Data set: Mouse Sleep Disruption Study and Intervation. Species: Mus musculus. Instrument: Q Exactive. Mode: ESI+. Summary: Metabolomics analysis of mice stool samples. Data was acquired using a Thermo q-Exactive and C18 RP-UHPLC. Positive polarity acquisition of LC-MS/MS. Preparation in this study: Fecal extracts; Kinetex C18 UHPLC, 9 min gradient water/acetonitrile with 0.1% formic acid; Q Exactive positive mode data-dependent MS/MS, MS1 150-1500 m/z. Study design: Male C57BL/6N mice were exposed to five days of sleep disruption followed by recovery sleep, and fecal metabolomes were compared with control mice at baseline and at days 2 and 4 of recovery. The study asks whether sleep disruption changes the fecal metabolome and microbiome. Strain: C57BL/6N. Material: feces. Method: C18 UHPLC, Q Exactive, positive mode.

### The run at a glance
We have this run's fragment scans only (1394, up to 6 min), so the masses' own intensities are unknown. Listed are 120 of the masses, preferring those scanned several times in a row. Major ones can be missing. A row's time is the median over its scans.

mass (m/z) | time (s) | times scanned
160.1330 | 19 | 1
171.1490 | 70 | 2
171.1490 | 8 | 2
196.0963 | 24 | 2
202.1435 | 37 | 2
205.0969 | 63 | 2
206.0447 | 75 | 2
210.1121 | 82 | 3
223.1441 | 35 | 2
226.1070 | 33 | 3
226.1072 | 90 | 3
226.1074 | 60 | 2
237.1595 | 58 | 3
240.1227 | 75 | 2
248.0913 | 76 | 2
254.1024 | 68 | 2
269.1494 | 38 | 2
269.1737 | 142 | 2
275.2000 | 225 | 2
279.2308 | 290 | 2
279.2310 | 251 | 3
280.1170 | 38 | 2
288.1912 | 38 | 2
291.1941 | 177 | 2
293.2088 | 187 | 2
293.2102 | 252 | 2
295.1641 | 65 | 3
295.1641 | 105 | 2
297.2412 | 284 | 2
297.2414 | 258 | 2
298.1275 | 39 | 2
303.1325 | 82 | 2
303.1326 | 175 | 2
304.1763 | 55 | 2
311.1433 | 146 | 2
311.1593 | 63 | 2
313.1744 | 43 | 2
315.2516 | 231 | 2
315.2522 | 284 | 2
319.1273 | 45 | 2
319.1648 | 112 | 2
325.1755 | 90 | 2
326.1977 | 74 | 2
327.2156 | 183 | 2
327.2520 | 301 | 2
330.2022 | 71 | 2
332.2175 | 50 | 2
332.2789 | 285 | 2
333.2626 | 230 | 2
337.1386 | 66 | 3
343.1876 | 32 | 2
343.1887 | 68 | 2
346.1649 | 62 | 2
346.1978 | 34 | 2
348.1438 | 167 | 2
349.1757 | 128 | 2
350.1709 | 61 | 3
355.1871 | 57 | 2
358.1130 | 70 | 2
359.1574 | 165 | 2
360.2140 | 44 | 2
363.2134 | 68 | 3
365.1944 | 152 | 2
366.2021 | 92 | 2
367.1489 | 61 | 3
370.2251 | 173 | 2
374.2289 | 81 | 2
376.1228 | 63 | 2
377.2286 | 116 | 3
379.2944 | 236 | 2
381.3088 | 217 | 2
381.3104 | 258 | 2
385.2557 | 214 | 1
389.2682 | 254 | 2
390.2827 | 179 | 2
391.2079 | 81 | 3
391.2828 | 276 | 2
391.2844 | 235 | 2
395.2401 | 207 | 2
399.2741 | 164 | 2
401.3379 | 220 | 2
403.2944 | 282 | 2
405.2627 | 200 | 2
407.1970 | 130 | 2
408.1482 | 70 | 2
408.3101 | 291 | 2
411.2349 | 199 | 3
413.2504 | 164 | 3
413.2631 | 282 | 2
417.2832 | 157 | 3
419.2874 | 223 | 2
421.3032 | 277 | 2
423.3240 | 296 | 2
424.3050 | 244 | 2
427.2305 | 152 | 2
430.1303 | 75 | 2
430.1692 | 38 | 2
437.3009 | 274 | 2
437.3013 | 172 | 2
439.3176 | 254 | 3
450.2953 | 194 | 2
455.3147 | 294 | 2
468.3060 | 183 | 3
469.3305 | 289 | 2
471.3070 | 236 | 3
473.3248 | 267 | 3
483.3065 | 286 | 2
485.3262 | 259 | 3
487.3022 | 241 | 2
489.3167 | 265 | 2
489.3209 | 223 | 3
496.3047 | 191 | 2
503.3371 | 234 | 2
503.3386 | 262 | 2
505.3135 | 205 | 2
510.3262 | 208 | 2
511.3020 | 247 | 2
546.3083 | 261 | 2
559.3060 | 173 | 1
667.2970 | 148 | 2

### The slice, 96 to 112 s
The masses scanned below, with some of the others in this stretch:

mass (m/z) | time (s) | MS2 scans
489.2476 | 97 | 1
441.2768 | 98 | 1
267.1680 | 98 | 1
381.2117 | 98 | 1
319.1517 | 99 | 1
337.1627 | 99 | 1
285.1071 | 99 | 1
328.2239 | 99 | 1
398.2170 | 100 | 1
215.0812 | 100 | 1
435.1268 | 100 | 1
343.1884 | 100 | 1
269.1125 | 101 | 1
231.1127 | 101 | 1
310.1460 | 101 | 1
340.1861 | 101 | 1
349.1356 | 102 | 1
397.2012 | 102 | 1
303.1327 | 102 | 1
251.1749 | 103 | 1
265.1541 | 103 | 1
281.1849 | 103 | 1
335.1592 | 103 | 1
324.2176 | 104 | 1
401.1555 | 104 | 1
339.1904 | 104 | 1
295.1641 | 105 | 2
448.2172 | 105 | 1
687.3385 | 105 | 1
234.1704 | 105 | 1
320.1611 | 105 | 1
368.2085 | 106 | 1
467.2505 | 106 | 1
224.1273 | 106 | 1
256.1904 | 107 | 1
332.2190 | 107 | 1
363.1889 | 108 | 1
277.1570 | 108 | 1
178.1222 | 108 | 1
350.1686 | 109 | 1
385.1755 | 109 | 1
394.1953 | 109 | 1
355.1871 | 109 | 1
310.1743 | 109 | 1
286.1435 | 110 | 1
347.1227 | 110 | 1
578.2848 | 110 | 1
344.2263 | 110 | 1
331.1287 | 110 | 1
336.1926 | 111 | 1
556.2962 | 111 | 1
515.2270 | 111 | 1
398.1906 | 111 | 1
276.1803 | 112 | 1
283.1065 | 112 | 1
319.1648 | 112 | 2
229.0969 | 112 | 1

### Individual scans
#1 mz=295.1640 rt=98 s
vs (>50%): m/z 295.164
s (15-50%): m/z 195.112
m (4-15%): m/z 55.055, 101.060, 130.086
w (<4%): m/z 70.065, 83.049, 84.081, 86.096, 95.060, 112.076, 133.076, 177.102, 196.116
Ion formula C15H23N2O4+; adduct and structure open. (p = 1.00).
Peaks: m/z 295.164 precursor; m/z 195.112 C10H15N2O2+; m/z 177.102 C10H13N2O+; m/z 133.076 C8H9N2+; m/z 112.076 C6H10NO+; m/z 101.060 C5H9O2+; m/z 95.060 C5H7N2+; m/z 86.096 C5H12N+; m/z 84.081 C5H10N+; m/z 83.049 C5H7O+; m/z 70.065 C4H8N+; m/z 55.055 C4H7+

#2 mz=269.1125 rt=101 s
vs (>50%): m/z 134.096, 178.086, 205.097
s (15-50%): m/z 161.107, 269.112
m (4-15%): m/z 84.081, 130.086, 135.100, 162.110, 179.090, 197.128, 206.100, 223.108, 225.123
C12H17N2O5+; most likely C12H16N2O5 as [M+H]+. No structure assigned. (p = 0.99). Class: Carboxylic acids and derivatives.
Peaks: m/z 269.112 precursor; m/z 225.123 C11H17N2O3+ (loss of CO2); m/z 223.108 C11H15N2O3+ (loss of CH2O2); m/z 205.097 C11H13N2O2+ (loss of CH2O2 + H2O); m/z 197.128 C10H17N2O2+ (loss of C2O3); m/z 178.086 C10H12NO2+ (loss of C2H5NO3); m/z 161.107 C10H13N2+; m/z 134.096 C9H12N+; m/z 84.081 C5H10N+
Structure candidates for C12H16N2O5 [M+H]+, most likely first: NC(CCCCn1c(C=O)ccc1C(=O)O)C(=O)O (in silico): 18%; none of these: 82%

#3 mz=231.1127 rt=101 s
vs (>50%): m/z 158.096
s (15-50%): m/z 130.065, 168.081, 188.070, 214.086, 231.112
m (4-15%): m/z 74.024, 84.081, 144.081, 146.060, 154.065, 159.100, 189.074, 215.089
Tetrahydroharman-3-carboxylic acid, C13H14N2O2, [M+H]+, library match (level 2). SMILES CC1NC(C(=O)O)Cc2c1[nH]c1ccccc21. Belongs to Alkaloids and derivatives / Harmala alkaloids.
Peaks: m/z 231.112 precursor; m/z 214.086 C13H12NO2+ (loss of NH3); m/z 188.070 C11H10NO2+ (loss of C2H5N); m/z 168.081 C12H10N+ (loss of CH5NO2); m/z 158.096 C11H12N+ (loss of C2H3NO2); m/z 154.065 C11H8N+ (loss of C2H7NO2); m/z 146.060 C9H8NO+ (loss of C4H7NO); m/z 144.081 C10H10N+ (loss of C3H5NO2); m/z 130.065 C9H8N+ indolylmethyl (quinolinium); m/z 74.024 C2H4NO2+

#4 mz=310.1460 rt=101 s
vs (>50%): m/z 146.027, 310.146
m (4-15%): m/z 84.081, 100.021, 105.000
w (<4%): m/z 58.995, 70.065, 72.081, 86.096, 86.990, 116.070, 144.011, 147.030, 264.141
Formula only (level 4): C16H23NO3S, [M+H]+.
Peaks: m/z 310.146 precursor; m/z 146.027 C5H8NO2S+; m/z 105.000 C3H5O2S+; m/z 100.021 C4H6NS+; m/z 84.081 C5H10N+

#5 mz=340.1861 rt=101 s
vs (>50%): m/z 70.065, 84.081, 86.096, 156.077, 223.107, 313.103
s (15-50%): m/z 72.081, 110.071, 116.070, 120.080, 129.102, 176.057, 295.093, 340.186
C16H26N3O5+; most likely C16H25N3O5 as [M+H]+. No structure assigned. (p = 0.71).
Peaks: m/z 340.186 precursor; m/z 223.107 C11H15N2O3+; m/z 176.057 C9H8N2O2+•; m/z 156.077 C6H10N3O2+; m/z 129.102 C6H13N2O+; m/z 120.080 C8H10N+; m/z 116.070 C5H10NO2+; m/z 110.071 C5H8N3+; m/z 86.096 C5H12N+; m/z 84.081 C5H10N+; m/z 72.081 C4H10N+; m/z 70.065 C4H8N+

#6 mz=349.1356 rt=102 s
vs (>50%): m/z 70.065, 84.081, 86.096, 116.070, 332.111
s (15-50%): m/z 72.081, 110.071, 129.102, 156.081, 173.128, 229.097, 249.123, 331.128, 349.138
C17H21N2O6+; most likely C17H20N2O6 as [M+H]+. No structure assigned. (p = 0.85).
Peaks: m/z 349.138 precursor; m/z 332.111 C17H18NO6+ (loss of NH3); m/z 331.128 C17H19N2O5+ (loss of H2O); m/z 249.123 C13H17N2O3+; m/z 229.097 C13H13N2O2+; m/z 156.081 C11H10N+; m/z 129.102 C6H13N2O+; m/z 116.070 C5H10NO2+; m/z 86.096 C5H12N+; m/z 84.081 C5H10N+; m/z 72.081 C4H10N+; m/z 70.065 C4H8N+

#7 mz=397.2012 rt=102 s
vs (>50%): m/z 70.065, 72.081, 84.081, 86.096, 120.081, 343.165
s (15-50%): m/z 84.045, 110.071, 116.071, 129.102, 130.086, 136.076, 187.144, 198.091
By mass alone: 120.081 C8H10N+, 116.071 C5H10NO2+, 86.096 C5H12N+, 84.081 C5H10N+, 84.045 C4H6NO+, 72.081 C4H10N+, 70.065 C4H8N+. Often a marker: 120.081 (phenylalanine immonium), 86.096 (leucine or isoleucine immonium), 84.081 (lysine or pipecolate immonium); isomers are possible. Formula: undetermined. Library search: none.

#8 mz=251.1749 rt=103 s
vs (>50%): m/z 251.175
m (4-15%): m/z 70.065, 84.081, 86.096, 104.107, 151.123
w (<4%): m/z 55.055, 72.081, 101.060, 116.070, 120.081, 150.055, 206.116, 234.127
Tentative composition C14H23N2O2+. The call may need more than this one scan. (p = 0.73).
Peaks: m/z 251.175 precursor; m/z 151.123 C9H15N2+; m/z 150.055 C8H8NO2+; m/z 120.081 C8H10N+; m/z 116.070 C5H10NO2+; m/z 104.107 C5H14NO+; m/z 101.060 C5H9O2+; m/z 86.096 C5H12N+; m/z 84.081 C5H10N+; m/z 72.081 C4H10N+; m/z 70.065 C4H8N+; m/z 55.055 C4H7+
Structure candidates for C14H24N2O3 [M+H-H2O]+, most likely first: tert-butyl 3-(cyclopropylcarbamoyl)piperidine-1-carboxylate, CC(C)(C)OC(=O)N1CCCC(C(=O)NC2CC2)C1: 10%; none of these: 90%

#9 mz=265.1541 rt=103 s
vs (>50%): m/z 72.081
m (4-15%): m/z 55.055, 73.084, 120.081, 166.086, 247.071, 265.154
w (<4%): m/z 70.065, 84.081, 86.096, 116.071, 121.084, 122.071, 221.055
[M+H]+ of Valylphenylalanine (C14H20N2O3); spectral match. CC(C)C(N)C(=O)NC(Cc1ccccc1)C(=O)O.
Peaks: m/z 265.154 precursor; m/z 166.086 C9H12NO2+ from *NC(Cc1ccccc1)C(=O)O; m/z 120.081 C8H10N+ phenylalanine immonium; m/z 116.071 C5H10NO2+; m/z 86.096 C5H12N+; m/z 84.081 C5H10N+; m/z 72.081 C4H10N+ valine immonium; m/z 70.065 C4H8N+; m/z 55.055 C4H7+

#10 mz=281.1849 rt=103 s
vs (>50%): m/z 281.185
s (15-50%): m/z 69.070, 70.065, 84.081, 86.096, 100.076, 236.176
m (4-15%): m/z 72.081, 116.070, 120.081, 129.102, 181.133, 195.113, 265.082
Tentative composition C15H25N2O3+. (p = 0.76).
Peaks: m/z 281.185 precursor; m/z 195.113 C10H15N2O2+ (loss of C5H10O); m/z 181.133 C10H17N2O+; m/z 129.102 C6H13N2O+; m/z 120.081 C8H10N+; m/z 116.070 C5H10NO2+; m/z 100.076 C5H10NO+; m/z 86.096 C5H12N+; m/z 84.081 C5H10N+; m/z 72.081 C4H10N+; m/z 70.065 C4H8N+; m/z 69.070 C5H9+

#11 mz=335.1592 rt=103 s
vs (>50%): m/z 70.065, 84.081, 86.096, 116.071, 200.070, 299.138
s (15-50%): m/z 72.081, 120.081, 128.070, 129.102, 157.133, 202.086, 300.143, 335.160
Tentative composition C17H23N2O5+. (p = 0.74).
Peaks: m/z 335.160 precursor; m/z 299.138 C17H19N2O3+ (loss of 2 H2O); m/z 202.086 C12H12NO2+; m/z 200.070 C12H10NO2+; m/z 157.133 C8H17N2O+; m/z 129.102 C6H13N2O+; m/z 128.070 C6H10NO2+; m/z 120.081 C8H10N+; m/z 116.071 C5H10NO2+; m/z 86.096 C5H12N+; m/z 84.081 C5H10N+; m/z 72.081 C4H10N+; m/z 70.065 C4H8N+

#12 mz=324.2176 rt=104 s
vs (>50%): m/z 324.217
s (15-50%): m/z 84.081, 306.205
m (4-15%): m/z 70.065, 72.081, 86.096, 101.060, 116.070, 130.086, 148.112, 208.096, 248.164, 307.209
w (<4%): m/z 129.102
C18H30NO4+; most likely C18H29NO4 as [M+H]+. No structure assigned. (p = 0.73).
Peaks: m/z 324.217 precursor; m/z 306.205 C18H28NO3+ (loss of H2O); m/z 248.164 C15H22NO2+ (loss of C3H8O2); m/z 208.096 C11H14NO3+; m/z 148.112 C10H14N+; m/z 116.070 C5H10NO2+; m/z 101.060 C5H9O2+; m/z 86.096 C5H12N+; m/z 84.081 C5H10N+; m/z 72.081 C4H10N+; m/z 70.065 C4H8N+

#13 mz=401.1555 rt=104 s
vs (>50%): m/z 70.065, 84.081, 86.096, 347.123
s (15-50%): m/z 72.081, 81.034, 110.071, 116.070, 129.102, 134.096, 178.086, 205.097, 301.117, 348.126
Neutral losses: 3 H2O to 347.123. Ranked ion formulas (unconfirmed): C17H25N2O9+ 0.53. The first would be C17H24N2O9 as [M+H]+. Assuming C17H25N2O9+: fragments: 347.123 C17H19N2O6+, 301.117 C16H17N2O4+, 205.097 C11H13N2O2+, 178.086 C10H12NO2+, 134.096 C9H12N+, 129.102 C6H13N2O+, 116.070 C5H10NO2+, 86.096 C5H12N+, 84.081 C5H10N+, 81.034 C5H5O+, 72.081 C4H10N+, 70.065 C4H8N+. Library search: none.

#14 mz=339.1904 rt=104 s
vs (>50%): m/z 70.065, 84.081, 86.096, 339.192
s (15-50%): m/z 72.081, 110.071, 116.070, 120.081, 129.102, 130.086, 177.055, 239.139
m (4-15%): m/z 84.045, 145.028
C17H27N2O5+; most likely C17H26N2O5 as [M+H]+. No structure assigned. (p = 0.80).
Peaks: m/z 339.192 precursor; m/z 239.139 C12H19N2O3+; m/z 177.055 C10H9O3+; m/z 145.028 C9H5O2+; m/z 129.102 C6H13N2O+; m/z 120.081 C8H10N+; m/z 116.070 C5H10NO2+; m/z 86.096 C5H12N+; m/z 84.081 C5H10N+; m/z 84.045 C4H6NO+; m/z 72.081 C4H10N+; m/z 70.065 C4H8N+

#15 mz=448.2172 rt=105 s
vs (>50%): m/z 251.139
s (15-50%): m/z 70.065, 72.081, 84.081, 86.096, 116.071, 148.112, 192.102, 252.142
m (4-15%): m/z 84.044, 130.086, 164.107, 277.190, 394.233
By mass alone: 148.112 C10H14N+, 116.071 C5H10NO2+, 86.096 C5H12N+, 84.081 C5H10N+, 84.044 C4H6NO+, 72.081 C4H10N+, 70.065 C4H8N+. Often a marker: 86.096 (leucine or isoleucine immonium), 84.081 (lysine or pipecolate immonium), 70.065 (proline immonium); isomers are possible. Formula: undetermined. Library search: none.

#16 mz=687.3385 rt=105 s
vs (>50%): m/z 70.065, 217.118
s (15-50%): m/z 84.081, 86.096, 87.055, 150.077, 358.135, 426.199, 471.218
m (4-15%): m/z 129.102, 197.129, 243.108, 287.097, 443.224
By mass alone: 87.055 C3H7N2O+, 86.096 C5H12N+, 84.081 C5H10N+, 70.065 C4H8N+. Often a marker: 86.096 (leucine or isoleucine immonium), 84.081 (lysine or pipecolate immonium), 70.065 (proline immonium); isomers are possible. Formula: undetermined. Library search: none.

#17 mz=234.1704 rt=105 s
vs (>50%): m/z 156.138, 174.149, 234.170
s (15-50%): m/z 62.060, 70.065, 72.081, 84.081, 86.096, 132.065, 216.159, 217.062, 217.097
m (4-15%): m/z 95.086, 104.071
C11H24NO4+; most likely C11H23NO4 as [M+H]+. No structure assigned. (p = 0.95).
Peaks: m/z 234.170 precursor; m/z 216.159 C11H22NO3+ (loss of H2O); m/z 174.149 C9H20NO2+ (loss of C2H4O2); m/z 156.138 C9H18NO+ (loss of C2H6O3); m/z 132.065 C5H10NO3+; m/z 104.071 C4H10NO2+; m/z 95.086 C7H11+; m/z 86.096 C5H12N+; m/z 84.081 C5H10N+; m/z 72.081 C4H10N+; m/z 70.065 C4H8N+; m/z 62.060 C2H8NO+
Structure candidates for C11H23NO4 [M+H]+, most likely first: CCCCCC(O)C(CC(=O)O)NCCO (in silico): 11%; none of these: 89%

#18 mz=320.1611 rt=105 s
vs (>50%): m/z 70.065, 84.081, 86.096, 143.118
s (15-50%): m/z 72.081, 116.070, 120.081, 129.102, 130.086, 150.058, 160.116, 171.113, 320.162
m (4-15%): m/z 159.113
C13H26N3O4S+; most likely C13H25N3O4S as [M+H]+. No structure assigned. (p = 0.96).
Peaks: m/z 320.162 precursor; m/z 171.113 C8H15N2O2+; m/z 159.113 C7H15N2O2+; m/z 150.058 C5H12NO2S+; m/z 143.118 C7H15N2O+; m/z 129.102 C6H13N2O+; m/z 120.081 C8H10N+; m/z 116.070 C5H10NO2+; m/z 86.096 C5H12N+; m/z 84.081 C5H10N+; m/z 72.081 C4H10N+; m/z 70.065 C4H8N+

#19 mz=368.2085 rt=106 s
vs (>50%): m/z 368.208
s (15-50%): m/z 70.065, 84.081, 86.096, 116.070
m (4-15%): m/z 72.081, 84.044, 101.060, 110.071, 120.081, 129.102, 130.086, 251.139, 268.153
By mass alone: 120.081 C8H10N+, 116.070 C5H10NO2+, 86.096 C5H12N+, 84.081 C5H10N+, 84.044 C4H6NO+, 72.081 C4H10N+, 70.065 C4H8N+. Often a marker: 120.081 (phenylalanine immonium), 86.096 (leucine or isoleucine immonium), 84.081 (lysine or pipecolate immonium); isomers are possible. Formula: undetermined. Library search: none.

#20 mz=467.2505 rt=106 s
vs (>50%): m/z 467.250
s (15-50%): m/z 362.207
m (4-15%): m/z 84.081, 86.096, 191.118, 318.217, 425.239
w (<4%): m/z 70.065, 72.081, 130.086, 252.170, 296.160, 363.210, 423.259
Tentative composition C22H35N4O7+. (p = 0.72).
Peaks: m/z 467.250 precursor; m/z 425.239 C20H33N4O6+ (loss of C2H2O); m/z 423.259 C21H35N4O5+ (loss of CO2); m/z 362.207 C19H28N3O4+; m/z 318.217 C18H28N3O2+; m/z 296.160 C14H22N3O4+; m/z 252.170 C13H22N3O2+; m/z 191.118 C11H15N2O+; m/z 86.096 C5H12N+; m/z 84.081 C5H10N+; m/z 72.081 C4H10N+; m/z 70.065 C4H8N+

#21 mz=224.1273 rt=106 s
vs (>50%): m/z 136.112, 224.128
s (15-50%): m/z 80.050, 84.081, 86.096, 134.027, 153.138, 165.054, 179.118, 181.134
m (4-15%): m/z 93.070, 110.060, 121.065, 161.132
Ion formula C12H18NO3+; adduct and structure open. (p = 0.97).
Peaks: m/z 224.128 precursor; m/z 165.054 C9H9O3+ (loss of C3H9N); m/z 136.112 C9H14N+ (loss of C3H4O3); m/z 121.065 C8H9O+; m/z 110.060 C6H8NO+; m/z 93.070 C7H9+; m/z 86.096 C5H12N+; m/z 84.081 C5H10N+; m/z 80.050 C5H6N+

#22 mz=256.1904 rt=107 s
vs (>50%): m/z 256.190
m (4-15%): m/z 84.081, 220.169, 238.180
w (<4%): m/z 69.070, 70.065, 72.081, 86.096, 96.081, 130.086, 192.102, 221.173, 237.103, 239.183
C14H26NO3+; most likely C14H25NO3 as [M+H]+. No structure assigned. (p = 0.86).
Peaks: m/z 256.190 precursor; m/z 238.180 C14H24NO2+ (loss of H2O); m/z 220.169 C14H22NO+ (loss of 2 H2O); m/z 96.081 C6H10N+; m/z 86.096 C5H12N+; m/z 84.081 C5H10N+; m/z 72.081 C4H10N+; m/z 70.065 C4H8N+; m/z 69.070 C5H9+

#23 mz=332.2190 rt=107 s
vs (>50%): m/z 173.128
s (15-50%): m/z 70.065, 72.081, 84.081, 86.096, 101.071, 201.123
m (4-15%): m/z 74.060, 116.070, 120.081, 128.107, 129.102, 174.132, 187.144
C15H30N3O5+; most likely C15H29N3O5 as [M+H]+. No structure assigned. (p = 0.95).
Peaks: m/z 201.123 C9H17N2O3+; m/z 187.144 C9H19N2O2+; m/z 173.128 C8H17N2O2+; m/z 129.102 C6H13N2O+; m/z 128.107 C7H14NO+; m/z 120.081 C8H10N+; m/z 116.070 C5H10NO2+; m/z 101.071 C4H9N2O+; m/z 86.096 C5H12N+; m/z 84.081 C5H10N+; m/z 74.060 C3H8NO+; m/z 72.081 C4H10N+; m/z 70.065 C4H8N+
Structure candidates for C15H29N3O5 [M+H]+, most likely first: Thr-Val-Leu, CC(C)CC(NC(=O)C(NC(=O)C(N)C(C)O)C(C)C)C(=O)O: 20%; Thr-Val-Ile, CCC(C)C(NC(=O)C(NC(=O)C(N)C(C)O)C(C)C)C(=O)O: 14%; none of these: 66%

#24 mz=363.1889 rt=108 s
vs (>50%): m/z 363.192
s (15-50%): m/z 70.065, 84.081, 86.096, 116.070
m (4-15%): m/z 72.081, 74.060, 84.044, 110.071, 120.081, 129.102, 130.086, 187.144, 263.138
By mass alone: 120.081 C8H10N+, 116.070 C5H10NO2+, 86.096 C5H12N+, 84.081 C5H10N+, 84.044 C4H6NO+, 74.060 C3H8NO+, 72.081 C4H10N+, 70.065 C4H8N+. Often a marker: 120.081 (phenylalanine immonium), 86.096 (leucine or isoleucine immonium), 84.081 (lysine or pipecolate immonium); isomers are possible. Formula: undetermined. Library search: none.

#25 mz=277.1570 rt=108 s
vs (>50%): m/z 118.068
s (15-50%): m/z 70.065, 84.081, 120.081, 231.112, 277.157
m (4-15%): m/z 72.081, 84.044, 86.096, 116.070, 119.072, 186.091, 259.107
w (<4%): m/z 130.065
C12H25N2O3S+; most likely C12H24N2O3S as [M+H]+. No structure assigned. (p = 0.96). Class: Carboxylic acids and derivatives.
Peaks: m/z 277.157 precursor; m/z 120.081 C8H10N+; m/z 118.068 C5H12NS+; m/z 116.070 C5H10NO2+; m/z 86.096 C5H12N+; m/z 84.081 C5H10N+; m/z 84.044 C4H6NO+; m/z 72.081 C4H10N+; m/z 70.065 C4H8N+
Structure candidates for C12H24N2O3S [M+H]+, most likely first: CCC(C)C(NC(=O)C(CCSC)NC)C(=O)O (in silico): 15%; CNC(CCSC)C(=O)NC(CC(C)C)C(=O)O (in silico): 4%; none of these: 81%

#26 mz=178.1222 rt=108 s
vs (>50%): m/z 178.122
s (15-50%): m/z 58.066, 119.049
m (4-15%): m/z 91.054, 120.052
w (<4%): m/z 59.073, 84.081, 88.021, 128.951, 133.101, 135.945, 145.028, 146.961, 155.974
Ion formula C11H16NO+; adduct and structure open. (p = 1.00).
Peaks: m/z 178.122 precursor; m/z 119.049 C8H7O+ (loss of C3H9N); m/z 91.054 C7H7+ (loss of C4H9NO); m/z 58.066 C3H8N+
Structure candidates for C11H16NO [M]+, most likely first: (3-formylphenyl)methyl-trimethylazanium, C[N+](C)(C)Cc1cccc(C=O)c1: 34%; (2-formylphenyl)methyl-trimethylazanium, C[N+](C)(C)Cc1ccccc1C=O: 27%; trimethyl(phenacyl)azanium, C[N+](C)(C)CC(=O)c1ccccc1: 16%; (4-formylphenyl)methyl-trimethylazanium, C[N+](C)(C)Cc1ccc(C=O)cc1: 4%; none of these: 19%

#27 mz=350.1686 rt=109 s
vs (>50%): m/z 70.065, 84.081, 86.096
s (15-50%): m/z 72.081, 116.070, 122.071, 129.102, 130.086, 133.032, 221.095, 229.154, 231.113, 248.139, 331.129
Tentative composition C17H24N3O5+. (p = 0.54).
Peaks: m/z 248.139 C13H18N3O2+; m/z 231.113 C13H15N2O2+; m/z 229.154 C11H21N2O3+; m/z 221.095 C16H13O+; m/z 129.102 C6H13N2O+; m/z 122.071 C6H8N3+; m/z 116.070 C5H10NO2+; m/z 86.096 C5H12N+; m/z 84.081 C5H10N+; m/z 72.081 C4H10N+; m/z 70.065 C4H8N+

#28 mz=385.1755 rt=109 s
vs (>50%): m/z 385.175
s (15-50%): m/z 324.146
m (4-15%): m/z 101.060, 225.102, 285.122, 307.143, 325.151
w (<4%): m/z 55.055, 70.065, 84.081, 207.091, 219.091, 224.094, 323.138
By mass alone: 84.081 C5H10N+, 70.065 C4H8N+, 55.055 C4H7+. Often a marker: 84.081 (lysine or pipecolate immonium); isomers are possible. Formula: undetermined. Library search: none.

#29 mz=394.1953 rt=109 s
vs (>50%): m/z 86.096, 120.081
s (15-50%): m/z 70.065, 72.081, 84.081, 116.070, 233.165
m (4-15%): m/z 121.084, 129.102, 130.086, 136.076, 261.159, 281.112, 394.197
C19H28N3O6+; most likely C19H27N3O6 as [M+H]+. No structure assigned. (p = 0.96). Class: Carboxylic acids and derivatives.
Peaks: m/z 394.197 precursor; m/z 281.112 C13H17N2O5+; m/z 261.159 C15H21N2O2+; m/z 233.165 C14H21N2O+; m/z 136.076 C8H10NO+; m/z 129.102 C6H13N2O+; m/z 120.081 C8H10N+; m/z 116.070 C5H10NO2+; m/z 86.096 C5H12N+; m/z 84.081 C5H10N+; m/z 72.081 C4H10N+; m/z 70.065 C4H8N+
Structure candidates for C19H27N3O6 [M+H]+, most likely first: Ile-Phe-Asp, CCC(C)C(N)C(=O)NC(Cc1ccccc1)C(=O)NC(CC(=O)O)C(=O)O: 51%; Leu-Phe-Asp, CC(C)CC(N)C(=O)NC(Cc1ccccc1)C(=O)NC(CC(=O)O)C(=O)O: 9%; none of these: 40%

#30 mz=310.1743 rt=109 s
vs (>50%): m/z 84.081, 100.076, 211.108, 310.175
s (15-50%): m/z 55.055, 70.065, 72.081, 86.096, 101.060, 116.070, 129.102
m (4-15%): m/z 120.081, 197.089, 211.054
C13H25N3NaO4+; most likely C13H25N3O4 as [M+Na]+. No structure assigned. A better scan would help confirm this. (p = 0.82).
Peaks: m/z 310.175 precursor; m/z 211.108 C10H15N2O3+; m/z 197.089 C7H14N2NaO3+; m/z 129.102 C6H13N2O+; m/z 120.081 C8H10N+; m/z 116.070 C5H10NO2+; m/z 101.060 C5H9O2+; m/z 100.076 C5H10NO+; m/z 86.096 C5H12N+; m/z 84.081 C5H10N+; m/z 72.081 C4H10N+; m/z 70.065 C4H8N+; m/z 55.055 C4H7+

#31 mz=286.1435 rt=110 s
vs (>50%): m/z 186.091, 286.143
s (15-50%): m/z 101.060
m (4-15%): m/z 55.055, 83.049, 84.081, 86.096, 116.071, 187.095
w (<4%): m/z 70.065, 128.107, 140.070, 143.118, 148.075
Ion formula C17H20NO3+; adduct and structure open. (p = 1.00).
Peaks: m/z 286.143 precursor; m/z 186.091 C12H12NO+; m/z 148.075 C9H10NO+; m/z 140.070 C7H10NO2+; m/z 128.107 C7H14NO+; m/z 116.071 C5H10NO2+; m/z 101.060 C5H9O2+; m/z 86.096 C5H12N+; m/z 84.081 C5H10N+; m/z 83.049 C5H7O+; m/z 70.065 C4H8N+; m/z 55.055 C4H7+

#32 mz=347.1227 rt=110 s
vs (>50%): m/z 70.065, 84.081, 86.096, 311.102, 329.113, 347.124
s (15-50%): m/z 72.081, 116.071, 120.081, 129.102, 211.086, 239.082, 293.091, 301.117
Tentative composition C17H19N2O6+. The call may need more than this one scan. (p = 0.62).
Peaks: m/z 347.124 precursor; m/z 329.113 C17H17N2O5+ (loss of H2O); m/z 311.102 C17H15N2O4+ (loss of 2 H2O); m/z 301.117 C16H17N2O4+ (loss of CH2O2); m/z 293.091 C17H13N2O3+ (loss of 3 H2O); m/z 239.082 C14H11N2O2+; m/z 211.086 C13H11N2O+; m/z 129.102 C6H13N2O+; m/z 120.081 C8H10N+; m/z 116.071 C5H10NO2+; m/z 86.096 C5H12N+; m/z 84.081 C5H10N+; m/z 72.081 C4H10N+; m/z 70.065 C4H8N+
Structure candidates for C17H18N2O6 [M+H]+, most likely first: O=C(O)c1cc2c([nH]c3ccccc32)c(C(O)CC(O)C(O)CO)n1 (in silico): 10%; none of these: 90%

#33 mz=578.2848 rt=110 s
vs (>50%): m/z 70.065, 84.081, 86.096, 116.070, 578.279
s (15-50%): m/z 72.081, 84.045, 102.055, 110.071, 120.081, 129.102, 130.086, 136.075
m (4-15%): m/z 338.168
By mass alone: 120.081 C8H10N+, 116.070 C5H10NO2+, 102.055 C4H8NO2+, 86.096 C5H12N+, 84.081 C5H10N+, 84.045 C4H6NO+, 72.081 C4H10N+, 70.065 C4H8N+. Often a marker: 120.081 (phenylalanine immonium), 86.096 (leucine or isoleucine immonium), 84.081 (lysine or pipecolate immonium); isomers are possible. Formula: undetermined. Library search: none.

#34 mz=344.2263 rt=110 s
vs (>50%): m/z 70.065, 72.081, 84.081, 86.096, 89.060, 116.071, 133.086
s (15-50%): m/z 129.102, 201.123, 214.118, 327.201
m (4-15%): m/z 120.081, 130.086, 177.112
Tentative composition C14H34NO8+. (p = 0.57).
Peaks: m/z 327.201 C14H31O8+ (loss of NH3); m/z 177.112 C8H17O4+; m/z 133.086 C6H13O3+; m/z 89.060 C4H9O2+

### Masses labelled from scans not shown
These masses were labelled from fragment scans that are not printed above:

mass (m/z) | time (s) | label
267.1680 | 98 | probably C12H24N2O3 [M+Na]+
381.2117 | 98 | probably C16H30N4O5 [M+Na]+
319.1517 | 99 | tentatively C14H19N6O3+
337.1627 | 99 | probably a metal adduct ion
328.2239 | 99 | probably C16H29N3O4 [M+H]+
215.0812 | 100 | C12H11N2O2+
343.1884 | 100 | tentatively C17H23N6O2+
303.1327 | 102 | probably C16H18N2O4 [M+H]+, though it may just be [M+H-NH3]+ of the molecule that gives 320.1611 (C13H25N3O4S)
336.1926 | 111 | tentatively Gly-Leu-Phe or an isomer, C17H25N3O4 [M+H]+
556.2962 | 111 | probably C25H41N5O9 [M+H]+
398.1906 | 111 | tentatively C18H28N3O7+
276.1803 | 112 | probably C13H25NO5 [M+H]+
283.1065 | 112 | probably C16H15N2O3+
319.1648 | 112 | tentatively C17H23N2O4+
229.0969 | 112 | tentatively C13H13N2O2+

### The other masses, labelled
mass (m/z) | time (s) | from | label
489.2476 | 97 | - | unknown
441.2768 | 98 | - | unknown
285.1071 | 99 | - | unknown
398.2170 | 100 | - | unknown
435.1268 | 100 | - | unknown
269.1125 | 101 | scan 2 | probably C12H16N2O5 [M+H]+
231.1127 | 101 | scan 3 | putatively Tetrahydroharman-3-carboxylic acid, C13H14N2O2 [M+H]+
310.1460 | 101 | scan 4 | probably C16H23NO3S [M+H]+
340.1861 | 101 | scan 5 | probably C16H25N3O5 [M+H]+
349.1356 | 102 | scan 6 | probably C17H20N2O6 [M+H]+
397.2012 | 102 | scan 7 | unknown
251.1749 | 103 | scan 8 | tentatively C14H23N2O2+
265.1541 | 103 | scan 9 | putatively Valylphenylalanine, C14H20N2O3 [M+H]+
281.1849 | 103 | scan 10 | tentatively C15H25N2O3+
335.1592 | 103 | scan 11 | tentatively C17H23N2O5+
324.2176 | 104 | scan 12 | probably C18H29NO4 [M+H]+
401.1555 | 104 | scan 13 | unknown
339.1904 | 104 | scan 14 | probably C17H26N2O5 [M+H]+
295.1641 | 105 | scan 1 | C15H23N2O4+
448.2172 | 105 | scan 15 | unknown
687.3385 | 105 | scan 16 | unknown
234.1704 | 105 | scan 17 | probably C11H23NO4 [M+H]+
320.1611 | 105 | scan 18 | probably C13H25N3O4S [M+H]+
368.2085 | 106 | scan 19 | unknown
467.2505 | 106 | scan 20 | tentatively C22H35N4O7+
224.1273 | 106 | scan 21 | C12H18NO3+
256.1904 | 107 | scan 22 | probably C14H25NO3 [M+H]+
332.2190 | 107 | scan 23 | probably C15H29N3O5 [M+H]+
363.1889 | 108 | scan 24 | unknown
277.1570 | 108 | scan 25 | probably C12H24N2O3S [M+H]+
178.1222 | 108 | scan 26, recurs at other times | C11H16NO+ (perhaps background, or a peak's tail)
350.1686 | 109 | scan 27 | tentatively C17H24N3O5+
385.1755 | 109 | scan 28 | unknown
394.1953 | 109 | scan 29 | probably C19H27N3O6 [M+H]+
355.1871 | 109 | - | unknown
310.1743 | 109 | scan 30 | probably C13H25N3O4 [M+Na]+
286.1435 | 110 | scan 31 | C17H20NO3+
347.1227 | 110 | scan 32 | tentatively C17H19N2O6+
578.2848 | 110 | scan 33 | unknown
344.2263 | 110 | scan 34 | tentatively C14H34NO8+
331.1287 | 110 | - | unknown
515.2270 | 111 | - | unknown